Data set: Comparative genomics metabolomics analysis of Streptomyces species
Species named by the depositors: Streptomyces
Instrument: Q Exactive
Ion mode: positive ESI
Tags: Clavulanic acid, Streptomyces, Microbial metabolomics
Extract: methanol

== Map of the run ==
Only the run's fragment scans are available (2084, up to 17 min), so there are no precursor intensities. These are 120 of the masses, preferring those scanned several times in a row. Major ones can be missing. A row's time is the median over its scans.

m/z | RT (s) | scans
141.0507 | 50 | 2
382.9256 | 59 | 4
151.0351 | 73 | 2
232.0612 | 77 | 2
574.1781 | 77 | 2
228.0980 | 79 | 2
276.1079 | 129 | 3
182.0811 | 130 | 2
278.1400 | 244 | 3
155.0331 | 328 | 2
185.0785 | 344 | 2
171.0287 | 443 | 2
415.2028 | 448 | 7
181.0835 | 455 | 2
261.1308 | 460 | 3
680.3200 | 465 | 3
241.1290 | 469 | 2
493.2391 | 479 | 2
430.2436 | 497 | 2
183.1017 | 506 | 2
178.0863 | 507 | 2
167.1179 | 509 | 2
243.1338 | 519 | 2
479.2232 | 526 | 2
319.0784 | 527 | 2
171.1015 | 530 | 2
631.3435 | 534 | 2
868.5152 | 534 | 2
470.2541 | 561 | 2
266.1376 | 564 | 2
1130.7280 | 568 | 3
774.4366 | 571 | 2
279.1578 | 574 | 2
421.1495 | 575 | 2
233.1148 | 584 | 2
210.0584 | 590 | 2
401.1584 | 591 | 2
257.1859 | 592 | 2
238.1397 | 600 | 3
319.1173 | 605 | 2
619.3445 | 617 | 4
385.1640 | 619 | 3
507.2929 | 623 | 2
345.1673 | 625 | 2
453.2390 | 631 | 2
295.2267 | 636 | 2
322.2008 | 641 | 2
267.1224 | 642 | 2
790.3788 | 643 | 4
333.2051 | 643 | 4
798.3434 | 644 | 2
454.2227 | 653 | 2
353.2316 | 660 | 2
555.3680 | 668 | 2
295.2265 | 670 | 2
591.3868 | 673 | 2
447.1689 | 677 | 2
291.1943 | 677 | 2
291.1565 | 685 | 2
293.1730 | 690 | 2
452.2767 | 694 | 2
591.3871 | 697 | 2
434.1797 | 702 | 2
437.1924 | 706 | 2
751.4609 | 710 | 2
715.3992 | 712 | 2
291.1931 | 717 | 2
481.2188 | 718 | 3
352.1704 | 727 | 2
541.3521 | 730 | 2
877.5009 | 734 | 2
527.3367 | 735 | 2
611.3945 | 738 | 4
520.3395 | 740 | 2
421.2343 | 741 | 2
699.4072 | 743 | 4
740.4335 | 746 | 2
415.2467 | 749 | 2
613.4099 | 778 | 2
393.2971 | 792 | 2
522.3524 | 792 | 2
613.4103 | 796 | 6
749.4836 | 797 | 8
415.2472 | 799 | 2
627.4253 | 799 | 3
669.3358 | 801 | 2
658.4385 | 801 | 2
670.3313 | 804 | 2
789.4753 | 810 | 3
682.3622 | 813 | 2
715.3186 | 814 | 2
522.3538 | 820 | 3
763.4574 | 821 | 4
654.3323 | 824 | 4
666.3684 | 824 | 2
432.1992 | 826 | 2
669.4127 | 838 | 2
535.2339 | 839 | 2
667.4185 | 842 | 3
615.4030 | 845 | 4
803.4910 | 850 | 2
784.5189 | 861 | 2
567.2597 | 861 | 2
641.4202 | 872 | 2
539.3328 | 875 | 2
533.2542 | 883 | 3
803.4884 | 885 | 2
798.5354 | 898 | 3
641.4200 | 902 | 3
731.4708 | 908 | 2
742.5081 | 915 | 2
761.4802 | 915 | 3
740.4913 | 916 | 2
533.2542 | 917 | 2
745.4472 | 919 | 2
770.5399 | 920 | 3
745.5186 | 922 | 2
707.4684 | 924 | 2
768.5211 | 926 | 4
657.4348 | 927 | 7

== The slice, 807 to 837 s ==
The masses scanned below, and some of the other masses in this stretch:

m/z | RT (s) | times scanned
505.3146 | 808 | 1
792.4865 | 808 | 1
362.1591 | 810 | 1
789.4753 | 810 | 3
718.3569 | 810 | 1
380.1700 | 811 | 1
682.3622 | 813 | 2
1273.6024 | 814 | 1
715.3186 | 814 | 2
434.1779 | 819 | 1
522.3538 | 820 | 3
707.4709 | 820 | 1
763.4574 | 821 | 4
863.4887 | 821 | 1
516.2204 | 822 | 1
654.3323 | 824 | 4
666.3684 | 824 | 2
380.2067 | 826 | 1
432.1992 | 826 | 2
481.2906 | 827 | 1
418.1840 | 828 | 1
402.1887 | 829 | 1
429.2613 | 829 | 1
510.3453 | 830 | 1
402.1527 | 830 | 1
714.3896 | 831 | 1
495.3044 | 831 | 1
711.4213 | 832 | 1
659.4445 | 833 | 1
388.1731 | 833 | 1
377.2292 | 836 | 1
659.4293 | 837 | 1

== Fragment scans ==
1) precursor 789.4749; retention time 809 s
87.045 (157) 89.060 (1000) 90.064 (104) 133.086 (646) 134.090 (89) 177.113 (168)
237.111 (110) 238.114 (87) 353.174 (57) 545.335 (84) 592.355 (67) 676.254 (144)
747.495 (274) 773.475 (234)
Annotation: [M+Na]+ of C42H70O12; a weak lead is COC1CC(CC2CCC(C)C(C(C)C(=O)O)O2)OC2(OC(C)(C3CCC(C)(C4OC(C5OC(O)(COC(C)=O)C(C)CC5C)CC4C)O3)CC2C)C1C or something close to it. This ion alone may not settle the call. Estimated probability 0.51.
Peak formulas, by exact mass:
m/z 545.335 C28H49O10+
m/z 353.174 C20H26NaO4+
m/z 237.111 C11H18NaO4+
m/z 87.045 C4H7O2+

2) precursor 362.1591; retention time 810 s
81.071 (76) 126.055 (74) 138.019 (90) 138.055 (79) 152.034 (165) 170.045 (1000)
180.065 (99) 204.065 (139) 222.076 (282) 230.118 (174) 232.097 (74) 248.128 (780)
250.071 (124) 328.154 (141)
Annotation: The ion is C19H24NO6+. Estimated probability 0.93.
Peak formulas, by exact mass:
m/z 250.071 C12H12NO5+ (loss of C7H12O)
m/z 248.128 C14H18NO3+ (loss of C5H6O3)
m/z 232.097 C13H14NO3+ (loss of C6H10O3)
m/z 230.118 C14H16NO2+ (loss of C5H8O4)
m/z 222.076 C11H12NO4+ (loss of C8H12O2)
m/z 204.065 C11H10NO3+ (loss of C8H14O3)
m/z 180.065 C9H10NO3+ (loss of C10H14O3)
m/z 170.045 C7H8NO4+ (loss of C12H16O2)
m/z 152.034 C7H6NO3+
m/z 138.055 C7H8NO2+
m/z 138.019 C6H4NO3+
m/z 126.055 C6H8NO2+
m/z 81.071 C6H9+

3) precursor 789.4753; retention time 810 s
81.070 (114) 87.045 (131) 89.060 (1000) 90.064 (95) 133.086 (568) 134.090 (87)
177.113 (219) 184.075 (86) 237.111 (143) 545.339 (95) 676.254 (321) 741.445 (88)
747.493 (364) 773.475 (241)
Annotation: [M+Na]+ of C42H70O12; a weak lead is COC1CC(CC2CCC(C)C(C(C)C(=O)O)O2)OC2(OC(C)(C3CCC(C)(C4OC(C5OC(O)(COC(C)=O)C(C)CC5C)CC4C)O3)CC2C)C1C or something close to it. This ion alone may not settle the call. Estimated probability 0.52.
Peak formulas, by exact mass:
m/z 237.111 C11H18NaO4+
m/z 87.045 C4H7O2+
m/z 81.070 C6H9+

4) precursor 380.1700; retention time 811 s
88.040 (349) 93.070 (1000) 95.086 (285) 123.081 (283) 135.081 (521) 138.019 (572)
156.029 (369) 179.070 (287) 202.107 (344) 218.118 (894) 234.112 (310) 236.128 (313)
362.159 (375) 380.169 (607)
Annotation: C19H26NO7+; most likely C19H25NO7 as [M+H]+. No structure assigned. Estimated probability 0.78.
Peak formulas, by exact mass:
m/z 380.169 C19H26NO7+ precursor
m/z 236.128 C13H18NO3+ (loss of C6H8O4)
m/z 234.112 C13H16NO3+ (loss of C6H10O4)
m/z 218.118 C13H16NO2+ (loss of C6H10O5)
m/z 202.107 C9H16NO4+ (loss of C10H10O3)
m/z 179.070 C10H11O3+
m/z 156.029 C6H6NO4+
m/z 138.019 C6H4NO3+
m/z 135.081 C9H11O+
m/z 123.081 C8H11O+
m/z 95.086 C7H11+
m/z 93.070 C7H9+
m/z 88.040 C3H6NO2+

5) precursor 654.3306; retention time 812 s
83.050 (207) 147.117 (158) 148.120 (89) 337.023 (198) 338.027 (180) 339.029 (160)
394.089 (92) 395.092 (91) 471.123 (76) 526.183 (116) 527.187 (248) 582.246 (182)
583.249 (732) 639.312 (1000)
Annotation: Best ion formula, uncertain: C33H54NO8P2+. This scan alone may not settle the call. Estimated probability 0.78.
Peak formulas, by exact mass:
m/z 639.312 C32H51NO8P2+•
m/z 583.249 C28H43NO8P2+•
m/z 338.027 C18H12O3P2+•
m/z 147.117 C11H15+
m/z 83.050 C5H7O+

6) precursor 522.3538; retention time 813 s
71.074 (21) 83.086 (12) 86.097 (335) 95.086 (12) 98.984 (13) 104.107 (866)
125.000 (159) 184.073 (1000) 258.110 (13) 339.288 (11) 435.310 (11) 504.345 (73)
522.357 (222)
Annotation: Fragments are those of a lysophosphatidylcholine. Mass fits LPC 18:1, C26H52NO7P, as [M+H]+.
Peak formulas, by exact mass:
m/z 522.357 C26H53NO7P+ precursor
m/z 504.345 C26H51NO6P+ (loss of H2O)
m/z 184.073 C5H15NO4P+
m/z 125.000 C2H6O4P+
m/z 104.107 C5H14NO+
m/z 86.097 C5H12N+

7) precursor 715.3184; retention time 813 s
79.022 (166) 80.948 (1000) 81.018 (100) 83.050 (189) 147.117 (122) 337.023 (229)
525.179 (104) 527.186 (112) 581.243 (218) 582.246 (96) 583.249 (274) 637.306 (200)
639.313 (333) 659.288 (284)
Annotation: Fragments with one fitting formula: 147.117 C11H15+, 83.050 C5H7O+.

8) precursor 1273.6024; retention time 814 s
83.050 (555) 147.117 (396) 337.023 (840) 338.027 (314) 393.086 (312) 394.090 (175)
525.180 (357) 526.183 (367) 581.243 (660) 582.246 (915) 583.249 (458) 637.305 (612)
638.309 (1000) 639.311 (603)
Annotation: The ion at 637.305 would be the monomer if this is a proton-bound dimer. Fragments with one fitting formula: 147.117 C11H15+, 83.050 C5H7O+.

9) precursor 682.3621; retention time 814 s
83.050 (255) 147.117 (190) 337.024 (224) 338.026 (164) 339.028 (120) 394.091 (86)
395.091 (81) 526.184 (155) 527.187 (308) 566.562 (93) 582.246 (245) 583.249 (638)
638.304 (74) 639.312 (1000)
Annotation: Fragments with one fitting formula: 147.117 C11H15+, 83.050 C5H7O+.

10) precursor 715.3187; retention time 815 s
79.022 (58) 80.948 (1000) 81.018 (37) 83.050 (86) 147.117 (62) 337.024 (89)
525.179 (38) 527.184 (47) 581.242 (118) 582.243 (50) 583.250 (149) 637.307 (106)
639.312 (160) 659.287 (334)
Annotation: Fragments with one fitting formula: 147.117 C11H15+, 83.050 C5H7O+.

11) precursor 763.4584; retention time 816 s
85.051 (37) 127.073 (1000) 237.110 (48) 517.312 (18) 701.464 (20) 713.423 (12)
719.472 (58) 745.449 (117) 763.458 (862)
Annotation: Best ion formula, uncertain: C40H68NaO12+. This ion alone may not settle the call. Estimated probability 0.50.
Peak formulas, by exact mass:
m/z 763.458 C40H68NaO12+ precursor
m/z 745.449 C40H66NaO11+ (loss of H2O)
m/z 719.472 C39H68NaO10+ (loss of CO2)
m/z 237.110 C11H18NaO4+
m/z 127.073 C5H12NaO2+

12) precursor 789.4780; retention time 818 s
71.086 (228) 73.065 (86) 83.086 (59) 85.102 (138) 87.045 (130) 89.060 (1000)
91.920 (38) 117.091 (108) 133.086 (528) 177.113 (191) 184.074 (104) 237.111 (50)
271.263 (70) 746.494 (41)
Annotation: Fragments with one fitting formula: 133.086 C6H13O3+, 117.091 C6H13O2+, 89.060 C4H9O2+, 87.045 C4H7O2+, 85.102 C6H13+, 73.065 C4H9O+, 71.086 C5H11+.

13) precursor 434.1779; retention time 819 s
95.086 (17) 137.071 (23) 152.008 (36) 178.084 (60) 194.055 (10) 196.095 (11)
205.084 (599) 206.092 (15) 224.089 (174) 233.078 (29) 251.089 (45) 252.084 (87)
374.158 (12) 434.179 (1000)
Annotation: No annotation.

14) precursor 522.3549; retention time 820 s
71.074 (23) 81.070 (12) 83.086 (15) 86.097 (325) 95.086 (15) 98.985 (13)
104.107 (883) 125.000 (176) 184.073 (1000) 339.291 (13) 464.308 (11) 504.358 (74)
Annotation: Lipid: LPC 18:1 (C26H52NO7P, [M+H]+).
Peak formulas, by exact mass:
m/z 184.073 C5H15NO4P+
m/z 125.000 C2H6O4P+
m/z 104.107 C5H14NO+
m/z 86.097 C5H12N+

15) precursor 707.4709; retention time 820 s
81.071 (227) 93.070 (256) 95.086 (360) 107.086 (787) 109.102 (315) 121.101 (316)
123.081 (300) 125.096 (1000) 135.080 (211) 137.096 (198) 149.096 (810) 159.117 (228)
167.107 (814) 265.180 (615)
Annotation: The ion is C40H67O10+. Estimated probability 0.93.
Peak formulas, by exact mass:
m/z 265.180 C16H25O3+
m/z 167.107 C10H15O2+
m/z 159.117 C12H15+
m/z 149.096 C10H13O+
m/z 137.096 C9H13O+
m/z 135.080 C9H11O+
m/z 125.096 C8H13O+
m/z 123.081 C8H11O+
m/z 121.101 C9H13+
m/z 109.102 C8H13+
m/z 107.086 C8H11+
m/z 95.086 C7H11+
m/z 93.070 C7H9+
m/z 81.071 C6H9+

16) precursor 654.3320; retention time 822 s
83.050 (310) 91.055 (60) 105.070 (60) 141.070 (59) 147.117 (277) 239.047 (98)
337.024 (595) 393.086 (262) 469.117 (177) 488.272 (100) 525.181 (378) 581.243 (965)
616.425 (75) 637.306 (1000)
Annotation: Tentatively CC(C)(C)c1ccc(OP2(=O)OCC3(CO2)COP(=O)(Oc2ccc(C(C)(C)C)cc2C(C)(C)C)OC3)c(C(C)(C)C)c1 (C33H50O8P2, [M+NH4]+). Estimated probability 0.64. Class: Organic phosphoric acids and derivatives.
Candidates for C33H50O8P2 [M+NH4]+, with the chance of each:
CC(C)(C)c1ccc(OP2(=O)OCC3(CO2)COP(=O)(Oc2ccc(C(C)(C)C)cc2C(C)(C)C)OC3)c(C(C)(C)C)c1: 64%
not listed: 36%
Peak formulas, by exact mass:
m/z 637.306 C33H51O8P2+ (loss of NH3)
m/z 581.243 C29H43O8P2+ (loss of C4H11N)
m/z 525.181 C25H35O8P2+ (loss of C8H19N)
m/z 393.086 C15H23O8P2+
m/z 337.024 C11H15O8P2+
m/z 239.047 C11H12O4P+
m/z 147.117 C11H15+
m/z 141.070 C11H9+
m/z 105.070 C8H9+
m/z 91.055 C7H7+
m/z 83.050 C5H7O+

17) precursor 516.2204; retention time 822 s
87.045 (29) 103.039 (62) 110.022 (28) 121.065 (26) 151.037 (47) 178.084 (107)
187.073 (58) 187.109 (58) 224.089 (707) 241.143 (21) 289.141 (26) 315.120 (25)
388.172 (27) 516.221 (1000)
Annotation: Best ion formula, uncertain: C25H35NNaO9+. Estimated probability 0.63.
Peak formulas, by exact mass:
m/z 516.221 C25H35NNaO9+ precursor
m/z 224.089 C9H15NNaO4+
m/z 187.109 C11H16NaO+
m/z 187.073 C10H12NaO2+
m/z 178.084 C8H13NNaO2+
m/z 151.037 C6H8NaO3+
m/z 103.039 C4H7O3+
m/z 87.045 C4H7O2+

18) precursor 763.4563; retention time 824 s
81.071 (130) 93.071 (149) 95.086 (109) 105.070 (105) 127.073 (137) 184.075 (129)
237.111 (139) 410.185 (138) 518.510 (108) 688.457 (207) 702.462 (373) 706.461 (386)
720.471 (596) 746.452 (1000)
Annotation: Fragments with one fitting formula: 105.070 C8H9+, 95.086 C7H11+, 93.071 C7H9+.

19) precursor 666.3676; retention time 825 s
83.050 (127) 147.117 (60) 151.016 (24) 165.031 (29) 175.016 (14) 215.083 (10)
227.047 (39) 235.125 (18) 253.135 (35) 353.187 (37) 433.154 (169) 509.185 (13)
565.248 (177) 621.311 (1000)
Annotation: Neutral losses: C2H7N to 621.311. Fragments with one fitting formula: 147.117 C11H15+, 83.050 C5H7O+.

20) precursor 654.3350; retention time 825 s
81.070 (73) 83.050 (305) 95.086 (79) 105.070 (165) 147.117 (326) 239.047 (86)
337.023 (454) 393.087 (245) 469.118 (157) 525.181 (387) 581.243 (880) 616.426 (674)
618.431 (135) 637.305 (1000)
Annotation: Tentatively CC(C)(C)c1ccc(OP2(=O)OCC3(CO2)COP(=O)(Oc2ccc(C(C)(C)C)cc2C(C)(C)C)OC3)c(C(C)(C)C)c1 (C33H50O8P2, [M+NH4]+). Estimated probability 0.62.
Candidates for C33H50O8P2 [M+NH4]+, with the chance of each:
CC(C)(C)c1ccc(OP2(=O)OCC3(CO2)COP(=O)(Oc2ccc(C(C)(C)C)cc2C(C)(C)C)OC3)c(C(C)(C)C)c1: 62%
not listed: 38%
Peak formulas, by exact mass:
m/z 637.305 C33H51O8P2+ (loss of NH3)
m/z 581.243 C29H43O8P2+ (loss of C4H11N)
m/z 525.181 C25H35O8P2+ (loss of C8H19N)
m/z 469.118 C21H27O8P2+ (loss of C12H27N)
m/z 393.087 C15H23O8P2+
m/z 337.023 C11H15O8P2+
m/z 239.047 C11H12O4P+
m/z 147.117 C11H15+
m/z 105.070 C8H9+
m/z 95.086 C7H11+
m/z 83.050 C5H7O+
m/z 81.070 C6H9+

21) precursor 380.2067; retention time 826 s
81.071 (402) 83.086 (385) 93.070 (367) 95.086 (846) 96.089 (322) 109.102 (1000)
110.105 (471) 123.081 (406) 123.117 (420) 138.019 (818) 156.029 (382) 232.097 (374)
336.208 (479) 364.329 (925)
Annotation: C20H30NO6+; most likely C20H29NO6 as [M+H]+. No structure assigned. Estimated probability 0.85.
Peak formulas, by exact mass:
m/z 232.097 C13H14NO3+ (loss of C7H16O3)
m/z 156.029 C6H6NO4+
m/z 138.019 C6H4NO3+
m/z 123.117 C9H15+
m/z 123.081 C8H11O+
m/z 109.102 C8H13+
m/z 95.086 C7H11+
m/z 93.070 C7H9+
m/z 83.086 C6H11+
m/z 81.071 C6H9+

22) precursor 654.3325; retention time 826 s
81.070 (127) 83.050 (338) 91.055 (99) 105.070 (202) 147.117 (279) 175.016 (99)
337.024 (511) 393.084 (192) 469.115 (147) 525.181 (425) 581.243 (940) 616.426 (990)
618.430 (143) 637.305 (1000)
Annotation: Tentatively CC(C)(C)c1ccc(OP2(=O)OCC3(CO2)COP(=O)(Oc2ccc(C(C)(C)C)cc2C(C)(C)C)OC3)c(C(C)(C)C)c1 (C33H50O8P2, [M+NH4]+). Estimated probability 0.61.
Candidates for C33H50O8P2 [M+NH4]+, with the chance of each:
CC(C)(C)c1ccc(OP2(=O)OCC3(CO2)COP(=O)(Oc2ccc(C(C)(C)C)cc2C(C)(C)C)OC3)c(C(C)(C)C)c1: 61%
not listed: 39%
Peak formulas, by exact mass:
m/z 637.305 C33H51O8P2+ (loss of NH3)
m/z 581.243 C29H43O8P2+ (loss of C4H11N)
m/z 525.181 C25H35O8P2+ (loss of C8H19N)
m/z 337.024 C11H15O8P2+
m/z 175.016 C6H8O4P+
m/z 147.117 C11H15+
m/z 105.070 C8H9+
m/z 91.055 C7H7+
m/z 83.050 C5H7O+
m/z 81.070 C6H9+

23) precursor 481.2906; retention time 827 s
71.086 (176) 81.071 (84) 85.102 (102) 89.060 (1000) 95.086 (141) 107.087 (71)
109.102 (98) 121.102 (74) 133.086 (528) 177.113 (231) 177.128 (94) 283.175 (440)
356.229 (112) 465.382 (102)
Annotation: Fragments with one fitting formula: 133.086 C6H13O3+, 121.102 C9H13+, 109.102 C8H13+, 95.086 C7H11+, 89.060 C4H9O2+.

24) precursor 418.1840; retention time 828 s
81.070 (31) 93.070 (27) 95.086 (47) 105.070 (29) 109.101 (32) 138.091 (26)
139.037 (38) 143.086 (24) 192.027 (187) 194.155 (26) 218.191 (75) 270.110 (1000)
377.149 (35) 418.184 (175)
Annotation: C20H29NNaO7+; most likely C20H29NO7 as [M+Na]+. No structure assigned. Estimated probability 0.86.
Peak formulas, by exact mass:
m/z 418.184 C20H29NNaO7+ precursor
m/z 270.110 C14H17NNaO3+ (loss of C6H12O4)
m/z 218.191 C15H24N+ (loss of C5H5NaO7)
m/z 192.027 C7H7NNaO4+
m/z 95.086 C7H11+

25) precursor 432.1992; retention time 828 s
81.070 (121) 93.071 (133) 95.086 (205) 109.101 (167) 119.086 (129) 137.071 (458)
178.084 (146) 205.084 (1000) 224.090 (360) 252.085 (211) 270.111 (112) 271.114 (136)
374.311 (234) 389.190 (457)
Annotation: Fragments with one fitting formula: 137.071 C7H9N2O+, 119.086 C9H11+, 109.101 C8H13+, 95.086 C7H11+, 93.071 C7H9+, 81.070 C6H9+.

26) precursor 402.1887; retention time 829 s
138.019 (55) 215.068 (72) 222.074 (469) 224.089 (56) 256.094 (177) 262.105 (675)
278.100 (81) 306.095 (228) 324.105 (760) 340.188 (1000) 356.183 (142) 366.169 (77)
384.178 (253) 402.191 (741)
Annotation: Elutes with scan 21, and together they fit one molecule, C20H29NO6, as [M+H]+ there and [M+Na]+ here. [M+Na]+ of C20H29NO6; a weak lead is Homoharzianic acid, CCCC=CC=CC(O)=C1C(=O)C(CC(O)(C(=O)O)C(C)CC)N(C)C1=O or something close to it. Estimated probability 0.50.
Candidates for C20H29NO6 [M+Na]+, with the chance of each:
Homoharzianic acid, CCCC=CC=CC(O)=C1C(=O)C(CC(O)(C(=O)O)C(C)CC)N(C)C1=O: 37%
not listed: 63%
Peak formulas, by exact mass:
m/z 402.191 C20H29NNaO6+ precursor
m/z 384.178 C20H27NNaO5+ (loss of H2O)
m/z 356.183 C19H27NNaO4+ (loss of CH2O2)
m/z 340.188 C19H27NNaO3+ (loss of CH2O3)
m/z 306.095 C13H17NNaO6+ (loss of C7H12)
m/z 278.100 C12H17NNaO5+ (loss of C8H12O)
m/z 262.105 C12H17NNaO4+ (loss of C8H12O2)
m/z 256.094 C13H15NNaO3+ (loss of C7H14O3)
m/z 224.089 C9H15NNaO4+ (loss of C11H14O2)
m/z 222.074 C9H13NNaO4+ (loss of C11H16O2)
m/z 215.068 C11H12NaO3+ (loss of C9H17NO3)
m/z 138.019 C6H4NO3+

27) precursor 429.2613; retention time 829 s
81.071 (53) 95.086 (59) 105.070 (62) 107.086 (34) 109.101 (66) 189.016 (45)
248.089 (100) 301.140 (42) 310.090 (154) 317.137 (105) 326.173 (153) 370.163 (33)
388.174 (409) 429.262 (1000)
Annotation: The ion is C24H38NaO5+. This scan alone may not settle the call.

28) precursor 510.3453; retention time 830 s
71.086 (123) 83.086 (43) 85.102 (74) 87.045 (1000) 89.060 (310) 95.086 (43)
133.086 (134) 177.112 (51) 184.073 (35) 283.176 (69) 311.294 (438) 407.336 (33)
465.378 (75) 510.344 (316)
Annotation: Ranked ion formulas (unconfirmed): C25H52NO7S+ 0.28. Fragments with one fitting formula: 133.086 C6H13O3+, 89.060 C4H9O2+, 87.045 C4H7O2+, 85.102 C6H13+, 71.086 C5H11+.

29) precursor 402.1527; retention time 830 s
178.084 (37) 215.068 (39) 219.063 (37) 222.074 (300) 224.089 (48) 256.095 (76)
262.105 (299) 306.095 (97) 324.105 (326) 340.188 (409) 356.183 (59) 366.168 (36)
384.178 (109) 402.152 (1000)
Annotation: C19H25NNaO7+; most likely C19H25NO7 as [M+Na]+. No structure assigned. This ion alone may not settle the call. Estimated probability 0.82.
Peak formulas, by exact mass:
m/z 402.152 C19H25NNaO7+ precursor
m/z 324.105 C13H19NNaO7+ (loss of C6H6)
m/z 306.095 C13H17NNaO6+ (loss of C6H8O)
m/z 262.105 C12H17NNaO4+ (loss of C7H8O3)
m/z 256.095 C13H15NNaO3+ (loss of C6H10O4)
m/z 224.089 C9H15NNaO4+ (loss of C10H10O3)
m/z 222.074 C9H13NNaO4+ (loss of C10H12O3)
m/z 219.063 C10H12NaO4+ (loss of C9H13NO3)
m/z 215.068 C11H12NaO3+ (loss of C8H13NO4)
m/z 178.084 C8H13NNaO2+

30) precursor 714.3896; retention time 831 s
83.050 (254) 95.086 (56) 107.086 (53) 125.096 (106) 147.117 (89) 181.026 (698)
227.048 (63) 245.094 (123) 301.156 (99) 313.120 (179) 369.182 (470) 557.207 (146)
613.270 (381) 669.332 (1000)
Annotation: Fragments with one fitting formula: 147.117 C11H15+, 125.096 C8H13O+, 107.086 C8H11+, 95.086 C7H11+, 83.050 C5H7O+.

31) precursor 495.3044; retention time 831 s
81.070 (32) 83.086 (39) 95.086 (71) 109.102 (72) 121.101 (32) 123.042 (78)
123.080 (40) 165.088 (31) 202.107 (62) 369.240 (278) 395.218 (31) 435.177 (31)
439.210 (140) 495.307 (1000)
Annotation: Fragments with one fitting formula: 123.080 C8H11O+, 121.101 C9H13+, 109.102 C8H13+, 95.086 C7H11+, 83.086 C6H11+, 81.070 C6H9+.

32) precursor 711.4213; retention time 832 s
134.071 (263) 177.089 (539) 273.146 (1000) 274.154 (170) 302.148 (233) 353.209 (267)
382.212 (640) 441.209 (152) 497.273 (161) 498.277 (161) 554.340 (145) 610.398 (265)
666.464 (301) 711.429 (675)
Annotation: Not annotated.

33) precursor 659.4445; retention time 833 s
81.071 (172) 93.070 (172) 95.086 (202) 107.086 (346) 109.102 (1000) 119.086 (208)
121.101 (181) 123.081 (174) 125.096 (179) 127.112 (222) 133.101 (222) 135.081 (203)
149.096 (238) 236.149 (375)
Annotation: Fragments with one fitting formula: 149.096 C10H13O+, 135.081 C9H11O+, 133.101 C10H13+, 127.112 C8H15O+, 125.096 C8H13O+, 123.081 C8H11O+, 121.101 C9H13+, 119.086 C9H11+, 109.102 C8H13+, 107.086 C8H11+, 95.086 C7H11+, 93.070 C7H9+, 81.071 C6H9+.

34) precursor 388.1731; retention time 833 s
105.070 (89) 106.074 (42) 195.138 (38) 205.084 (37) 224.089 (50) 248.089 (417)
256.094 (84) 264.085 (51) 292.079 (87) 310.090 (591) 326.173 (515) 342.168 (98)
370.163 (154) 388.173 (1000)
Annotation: C19H27NNaO6+; most likely C19H27NO6 as [M+Na]+. No structure assigned. Estimated probability 0.96.
Candidates for C19H27NO6 [M+Na]+, with the chance of each:
Harzianic acid, CCCC=CC=CC(O)=C1C(=O)C(CC(O)(C(=O)O)C(C)C)N(C)C1=O: 44%
CCCC=CC=CC(O)=C1C(=O)NC(CC(O)(C(=O)O)C(C)CC)C1=O (in silico): 3%
not listed: 53%
Peak formulas, by exact mass:
m/z 388.173 C19H27NNaO6+ precursor
m/z 370.163 C19H25NNaO5+ (loss of H2O)
m/z 342.168 C18H25NNaO4+ (loss of CH2O2)
m/z 326.173 C18H25NNaO3+ (loss of CH2O3)
m/z 264.085 C11H15NNaO5+ (loss of C8H12O)
m/z 256.094 C13H15NNaO3+ (loss of C6H12O3)
m/z 248.089 C11H15NNaO4+ (loss of C8H12O2)
m/z 224.089 C9H15NNaO4+ (loss of C10H12O2)
m/z 205.084 C10H14NaO3+ (loss of C9H13NO3)
m/z 195.138 C12H19O2+ (loss of C7H8NNaO4)
m/z 105.070 C8H9+

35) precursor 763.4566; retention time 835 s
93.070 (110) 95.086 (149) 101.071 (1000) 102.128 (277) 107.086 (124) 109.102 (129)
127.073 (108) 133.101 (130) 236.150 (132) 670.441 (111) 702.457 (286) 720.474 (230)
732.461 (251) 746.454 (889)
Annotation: Fragments with one fitting formula: 133.101 C10H13+, 109.102 C8H13+, 107.086 C8H11+, 102.128 C6H16N+, 101.071 C4H9N2O+, 95.086 C7H11+, 93.070 C7H9+.

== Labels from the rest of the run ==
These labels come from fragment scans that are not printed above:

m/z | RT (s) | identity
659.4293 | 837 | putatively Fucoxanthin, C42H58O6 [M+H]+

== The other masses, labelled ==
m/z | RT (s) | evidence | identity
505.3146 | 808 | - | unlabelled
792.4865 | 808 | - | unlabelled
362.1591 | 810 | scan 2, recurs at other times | C19H24NO6+ (perhaps background, or a peak's tail)
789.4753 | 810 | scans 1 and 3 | tentatively COC1CC(CC2CCC(C)C(C(C)C(=O)O)O2)OC2(OC(C)(C3CCC(C)(C4OC(C5OC(O)(COC(C)=O)C(C)CC5C)CC4C)O3)CC2C)C1C or an isomer, C42H70O12 [M+Na]+
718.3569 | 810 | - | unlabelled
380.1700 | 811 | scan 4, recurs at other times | probably C19H25NO7 [M+H]+ (perhaps background, or a peak's tail)
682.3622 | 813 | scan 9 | unlabelled
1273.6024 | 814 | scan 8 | unlabelled
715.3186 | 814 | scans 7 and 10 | unlabelled
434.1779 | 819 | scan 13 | unlabelled
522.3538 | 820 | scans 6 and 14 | LPC 18:1, C26H52NO7P [M+H]+
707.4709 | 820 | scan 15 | C40H67O10+
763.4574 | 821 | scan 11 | tentatively C40H68NaO12+
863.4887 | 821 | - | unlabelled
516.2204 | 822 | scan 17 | tentatively C25H35NNaO9+
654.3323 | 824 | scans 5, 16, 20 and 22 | tentatively CC(C)(C)c1ccc(OP2(=O)OCC3(CO2)COP(=O)(Oc2ccc(C(C)(C)C)cc2C(C)(C)C)OC3)c(C(C)(C)C)c1, C33H50O8P2 [M+NH4]+, usually a lab contaminant
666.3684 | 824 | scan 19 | unlabelled
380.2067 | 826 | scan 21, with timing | probably [M+H]+ of the molecule that gives 402.1887 (tentatively Homoharzianic acid or an isomer)
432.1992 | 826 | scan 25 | unlabelled
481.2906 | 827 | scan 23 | unlabelled
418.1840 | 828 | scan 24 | probably C20H29NO7 [M+Na]+
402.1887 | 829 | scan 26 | tentatively Homoharzianic acid or an isomer, C20H29NO6 [M+Na]+
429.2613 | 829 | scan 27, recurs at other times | probably C24H38NaO5+ (perhaps background, or a peak's tail)
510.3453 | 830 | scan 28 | unlabelled
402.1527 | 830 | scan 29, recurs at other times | probably C19H25NO7 [M+Na]+ (perhaps background, or a peak's tail)
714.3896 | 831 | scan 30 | unlabelled
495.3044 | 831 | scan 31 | unlabelled
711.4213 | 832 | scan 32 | unlabelled
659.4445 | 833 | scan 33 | unlabelled
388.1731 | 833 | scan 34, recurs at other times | probably C19H27NO6 [M+Na]+ (perhaps background, or a peak's tail)
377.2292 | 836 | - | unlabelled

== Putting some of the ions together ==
- At 829 s, 2 masses probably come from one molecule, tentatively Homoharzianic acid or an isomer (C20H29NO6): 402.1887 [M+Na]+ and 380.2067 [M+H]+.